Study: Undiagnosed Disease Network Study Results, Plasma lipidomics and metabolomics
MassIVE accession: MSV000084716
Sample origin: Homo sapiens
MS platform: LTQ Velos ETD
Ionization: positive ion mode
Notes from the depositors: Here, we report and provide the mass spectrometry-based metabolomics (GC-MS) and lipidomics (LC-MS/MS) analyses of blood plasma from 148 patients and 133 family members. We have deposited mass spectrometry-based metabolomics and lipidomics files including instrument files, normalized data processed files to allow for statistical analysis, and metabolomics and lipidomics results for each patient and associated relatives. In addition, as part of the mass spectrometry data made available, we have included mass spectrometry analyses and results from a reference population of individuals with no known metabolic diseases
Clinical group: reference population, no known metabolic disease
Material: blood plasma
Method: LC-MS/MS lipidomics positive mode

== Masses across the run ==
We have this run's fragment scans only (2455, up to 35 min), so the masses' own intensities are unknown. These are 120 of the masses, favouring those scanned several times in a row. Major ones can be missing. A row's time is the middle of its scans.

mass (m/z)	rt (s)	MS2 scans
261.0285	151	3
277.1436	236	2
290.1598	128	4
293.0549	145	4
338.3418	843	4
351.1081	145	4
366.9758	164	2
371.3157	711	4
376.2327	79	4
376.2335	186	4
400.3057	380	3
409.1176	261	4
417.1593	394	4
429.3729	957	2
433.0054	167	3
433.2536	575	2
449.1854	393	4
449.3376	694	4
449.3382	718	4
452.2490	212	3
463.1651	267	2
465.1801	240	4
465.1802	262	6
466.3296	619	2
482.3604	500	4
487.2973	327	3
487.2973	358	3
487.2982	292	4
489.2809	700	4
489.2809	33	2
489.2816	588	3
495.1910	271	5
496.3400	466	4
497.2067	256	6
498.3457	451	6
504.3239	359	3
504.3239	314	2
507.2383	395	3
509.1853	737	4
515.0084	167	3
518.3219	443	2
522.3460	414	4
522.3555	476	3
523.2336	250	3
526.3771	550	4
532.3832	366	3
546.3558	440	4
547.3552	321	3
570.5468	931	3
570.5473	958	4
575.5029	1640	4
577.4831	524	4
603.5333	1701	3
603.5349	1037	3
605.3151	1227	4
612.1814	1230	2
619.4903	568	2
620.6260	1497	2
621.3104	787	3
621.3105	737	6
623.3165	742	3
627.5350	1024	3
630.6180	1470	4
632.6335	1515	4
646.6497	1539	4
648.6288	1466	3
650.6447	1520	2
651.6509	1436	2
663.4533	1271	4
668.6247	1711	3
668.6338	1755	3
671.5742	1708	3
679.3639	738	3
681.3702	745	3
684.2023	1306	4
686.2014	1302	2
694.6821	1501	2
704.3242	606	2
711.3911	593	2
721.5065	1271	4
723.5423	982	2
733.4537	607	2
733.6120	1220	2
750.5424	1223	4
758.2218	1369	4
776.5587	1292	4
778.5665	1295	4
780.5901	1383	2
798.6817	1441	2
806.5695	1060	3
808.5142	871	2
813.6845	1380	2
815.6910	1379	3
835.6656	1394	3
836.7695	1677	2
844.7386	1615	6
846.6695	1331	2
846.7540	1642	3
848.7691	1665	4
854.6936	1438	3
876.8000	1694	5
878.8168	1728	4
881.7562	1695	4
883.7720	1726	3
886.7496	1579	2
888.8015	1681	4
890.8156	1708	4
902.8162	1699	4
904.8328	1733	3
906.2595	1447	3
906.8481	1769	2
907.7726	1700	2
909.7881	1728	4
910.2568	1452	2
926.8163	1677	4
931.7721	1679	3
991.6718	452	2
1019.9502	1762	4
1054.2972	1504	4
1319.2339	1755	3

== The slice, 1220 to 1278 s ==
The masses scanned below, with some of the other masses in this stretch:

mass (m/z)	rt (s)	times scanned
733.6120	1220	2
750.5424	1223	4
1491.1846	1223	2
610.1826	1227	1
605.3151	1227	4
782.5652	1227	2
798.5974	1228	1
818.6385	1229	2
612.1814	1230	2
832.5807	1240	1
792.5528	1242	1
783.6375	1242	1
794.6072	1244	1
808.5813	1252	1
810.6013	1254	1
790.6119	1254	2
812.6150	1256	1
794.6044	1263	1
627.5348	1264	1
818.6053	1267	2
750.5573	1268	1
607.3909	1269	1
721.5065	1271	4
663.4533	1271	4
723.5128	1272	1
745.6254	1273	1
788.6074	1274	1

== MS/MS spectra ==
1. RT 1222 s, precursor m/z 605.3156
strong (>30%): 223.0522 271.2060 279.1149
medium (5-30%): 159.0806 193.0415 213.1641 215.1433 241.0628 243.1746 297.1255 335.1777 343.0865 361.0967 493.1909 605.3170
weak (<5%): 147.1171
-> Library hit: Bis (2,4-di-tert-butylphenyl) pentaerythritol diphosphite; C33H50O6P2; [M+H]+; O1CC2(COP(Oc3ccc(C(C)(C)C)cc3C(C)(C)C)OC2)COP1Oc1ccc(C(C)(C)C)cc1C(C)(C)C.
Fragment ions: 159.0806 C11H11O+ | 213.1641 C16H21+ | 215.1433 C15H19O+ | 223.0522 C11H12O3P+ | 243.1746 C17H23O+ | 271.2060 C19H27O+ | 279.1149 C15H20O3P+ | 335.1777 C19H28O3P+ | 605.3170 C33H51O6P2+ (precursor)

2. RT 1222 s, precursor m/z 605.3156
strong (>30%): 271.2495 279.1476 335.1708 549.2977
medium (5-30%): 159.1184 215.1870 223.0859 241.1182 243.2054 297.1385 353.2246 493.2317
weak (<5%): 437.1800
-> The ion is C33H51O6P2+. A better scan would help confirm this. Some main peaks are unassigned, so the spectrum may be mixed.

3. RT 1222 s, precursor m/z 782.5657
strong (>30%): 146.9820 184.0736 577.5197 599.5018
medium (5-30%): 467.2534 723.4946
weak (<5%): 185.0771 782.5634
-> Lipid PC 34:1 (C42H82NO8P, [M+Na]+); chains and positions are not fixed.
Fragment ions: 146.9820 C2H5NaO4P+ | 467.2534 C23H41NaO6P+ | 723.4946 C39H73NaO8P+ (loss of C3H9N) | 782.5634 C42H82NNaO8P+ (precursor)

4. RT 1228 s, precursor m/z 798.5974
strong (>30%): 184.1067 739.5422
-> Ion formula probably C45H85NO8P+. A better scan would help confirm this. Some main peaks are unassigned, so the spectrum may be mixed.

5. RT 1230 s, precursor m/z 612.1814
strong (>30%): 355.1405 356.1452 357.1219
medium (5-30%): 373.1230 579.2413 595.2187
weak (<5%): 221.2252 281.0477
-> Reads as siloxane background ion. A better scan would help confirm this.

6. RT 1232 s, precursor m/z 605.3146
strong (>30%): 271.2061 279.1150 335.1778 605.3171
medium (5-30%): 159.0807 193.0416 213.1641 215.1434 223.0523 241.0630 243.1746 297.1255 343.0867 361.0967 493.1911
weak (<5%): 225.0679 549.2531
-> Putatively Bis (2,4-di-tert-butylphenyl) pentaerythritol diphosphite (C33H50O6P2, [M+H]+): CC(C)(C)c1ccc(OP2OCC3(CO2)COP(Oc2ccc(C(C)(C)C)cc2C(C)(C)C)OC3)c(C(C)(C)C)c1.
Fragment ions: 159.0807 C11H11O+ | 213.1641 C16H21+ | 215.1434 C15H19O+ | 223.0523 C11H12O3P+ | 243.1746 C17H23O+ | 271.2061 C19H27O+ | 279.1150 C15H20O3P+ | 335.1778 C19H28O3P+ | 605.3171 C33H51O6P2+ (precursor)

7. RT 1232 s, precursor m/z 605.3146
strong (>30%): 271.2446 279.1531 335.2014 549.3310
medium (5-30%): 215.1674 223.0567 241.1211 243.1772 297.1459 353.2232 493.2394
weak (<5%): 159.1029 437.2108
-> The ion is C33H51O6P2+. A better scan would help confirm this.

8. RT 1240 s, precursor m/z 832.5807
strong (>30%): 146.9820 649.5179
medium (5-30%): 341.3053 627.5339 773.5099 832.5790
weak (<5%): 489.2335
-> Tentatively the lipid PC 38:4 (C46H84NO8P, [M+Na]+).
Fragment ions: 146.9820 C2H5NaO4P+ | 341.3053 C21H41O3+ | 773.5099 C43H75NaO8P+ (loss of C3H9N) | 832.5790 C46H84NNaO8P+ (precursor)

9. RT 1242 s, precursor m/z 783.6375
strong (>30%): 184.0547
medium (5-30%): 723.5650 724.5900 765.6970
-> The ion is C45H88N2O6P+. A better scan would help confirm this. Some main peaks are unassigned, so the spectrum may be mixed.

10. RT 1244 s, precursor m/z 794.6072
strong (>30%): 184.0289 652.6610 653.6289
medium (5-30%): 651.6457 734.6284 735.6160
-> Ion formula probably C46H85NO7P+. A better scan would help confirm this.

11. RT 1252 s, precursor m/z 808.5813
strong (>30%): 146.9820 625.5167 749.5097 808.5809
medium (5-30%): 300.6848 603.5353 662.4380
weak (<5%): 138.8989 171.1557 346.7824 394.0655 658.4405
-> Ion formula probably C44H84NNaO8P+. Class: Glycerophospholipids.
Fragment ions: 146.9820 C2H5NaO4P+ | 658.4405 C33H66NNaO8P+ (loss of C11H18) | 749.5097 C41H75NaO8P+ (loss of C3H9N) | 808.5809 C44H84NNaO8P+ (precursor)

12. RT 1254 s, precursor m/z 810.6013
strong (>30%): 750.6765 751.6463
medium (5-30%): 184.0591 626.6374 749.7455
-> The ion is C46H85NO8P+. A better scan would help confirm this. Some main peaks are unassigned, so the spectrum may be mixed.

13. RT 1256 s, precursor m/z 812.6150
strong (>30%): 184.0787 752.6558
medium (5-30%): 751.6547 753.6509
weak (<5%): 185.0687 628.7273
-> Ion formula probably C46H87NO8P+. Some main peaks are unassigned, so the spectrum may be mixed.

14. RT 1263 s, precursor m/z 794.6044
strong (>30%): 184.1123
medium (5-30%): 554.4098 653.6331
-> Likely formula C46H84NO7P ([M+H]+, ion C46H85NO7P+). A better scan would help confirm this.
Fragment ions: 184.1123 C13H14N+ | 554.4098 C32H59O5P+•

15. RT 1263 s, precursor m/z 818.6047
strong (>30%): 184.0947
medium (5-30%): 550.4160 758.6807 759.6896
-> Ion formula probably C48H85NO7P+. A better scan would help confirm this.

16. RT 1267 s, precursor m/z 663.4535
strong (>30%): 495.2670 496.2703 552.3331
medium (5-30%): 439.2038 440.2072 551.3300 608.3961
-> Likely Tris(2,4-di-tert-butylphenyl)phosphate, CC(C)(C)c1ccc(OP(=O)(Oc2ccc(C(C)(C)C)cc2C(C)(C)C)Oc2ccc(C(C)(C)C)cc2C(C)(C)C)c(C(C)(C)C)c1 (C42H63O4P, [M+H]+).

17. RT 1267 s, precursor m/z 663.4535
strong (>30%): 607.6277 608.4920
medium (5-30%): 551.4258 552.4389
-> The ion is C42H64O4P+. A better scan would help confirm this. Some main peaks are unassigned, so the spectrum may be mixed.

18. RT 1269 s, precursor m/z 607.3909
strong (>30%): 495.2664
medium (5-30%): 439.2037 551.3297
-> Likely formula C38H55O4P ([M+H]+, ion C38H56O4P+). Class: Organic phosphoric acids and derivatives.
Fragment ions: 439.2037 C26H32O4P+ (loss of C12H24) | 495.2664 C30H40O4P+ (loss of C8H16) | 551.3297 C34H48O4P+ (loss of C4H8)
Possible structures for C38H55O4P [M+H]+ (probability): CC(C)(C)c1ccc(OP(=O)(Oc2ccc(C(C)(C)C)cc2C(C)(C)C)Oc2ccc(C(C)(C)C)cc2C(C)(C)C)cc1 (in silico): 0.16 | (2-tert-butylphenyl) bis(2,4-ditert-butylphenyl) phosphate, CC(C)(C)c1ccc(OP(=O)(Oc2ccccc2C(C)(C)C)Oc2ccc(C(C)(C)C)cc2C(C)(C)C)c(C(C)(C)C)c1: 0.04 | not listed: 0.80

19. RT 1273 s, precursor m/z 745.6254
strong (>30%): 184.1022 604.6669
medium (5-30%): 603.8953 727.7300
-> Ion formula probably C42H86N2O6P+. A better scan would help confirm this.

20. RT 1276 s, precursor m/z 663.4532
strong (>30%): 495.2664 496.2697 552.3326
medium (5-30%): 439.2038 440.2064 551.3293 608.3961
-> Likely Tris(2,4-di-tert-butylphenyl)phosphate, CC(C)(C)c1ccc(OP(=O)(Oc2ccc(C(C)(C)C)cc2C(C)(C)C)Oc2ccc(C(C)(C)C)cc2C(C)(C)C)c(C(C)(C)C)c1 (C42H63O4P, [M+H]+).

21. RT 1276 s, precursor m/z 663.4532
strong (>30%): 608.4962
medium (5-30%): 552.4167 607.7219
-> The ion is C42H64O4P+. A better scan would help confirm this. Some main peaks are unassigned, so the spectrum may be mixed.

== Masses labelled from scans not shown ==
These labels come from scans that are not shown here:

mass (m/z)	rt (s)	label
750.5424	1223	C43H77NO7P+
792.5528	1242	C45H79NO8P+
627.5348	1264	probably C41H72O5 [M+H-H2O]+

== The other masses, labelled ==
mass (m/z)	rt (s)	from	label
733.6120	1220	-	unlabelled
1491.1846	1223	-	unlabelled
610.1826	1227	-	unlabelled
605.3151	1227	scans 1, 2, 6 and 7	putatively Bis (2,4-di-tert-butylphenyl) pentaerythritol diphosphite, C33H50O6P2 [M+H]+, usually a lab contaminant
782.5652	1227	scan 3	PC 34:1, C42H82NO8P [M+Na]+
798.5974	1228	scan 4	tentatively C45H85NO8P+ (the spectrum may be mixed)
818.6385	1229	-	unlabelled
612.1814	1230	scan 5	probably a siloxane background ion
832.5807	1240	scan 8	tentatively PC 38:4, C46H84NO8P [M+Na]+
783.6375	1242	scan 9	probably C45H88N2O6P+ (the spectrum may be mixed)
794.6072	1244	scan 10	tentatively C46H85NO7P+
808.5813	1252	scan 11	tentatively C44H84NNaO8P+
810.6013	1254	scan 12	probably C46H85NO8P+ (the spectrum may be mixed)
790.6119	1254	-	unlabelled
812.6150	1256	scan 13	tentatively C46H87NO8P+ (the spectrum may be mixed)
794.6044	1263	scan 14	probably C46H84NO7P [M+H]+
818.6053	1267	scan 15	tentatively C48H85NO7P+
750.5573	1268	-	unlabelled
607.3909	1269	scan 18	probably C38H55O4P [M+H]+
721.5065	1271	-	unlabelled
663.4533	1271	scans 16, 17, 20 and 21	likely Tris(2,4-di-tert-butylphenyl)phosphate, C42H63O4P [M+H]+, usually a lab contaminant
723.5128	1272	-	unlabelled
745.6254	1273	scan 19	tentatively C42H86N2O6P+
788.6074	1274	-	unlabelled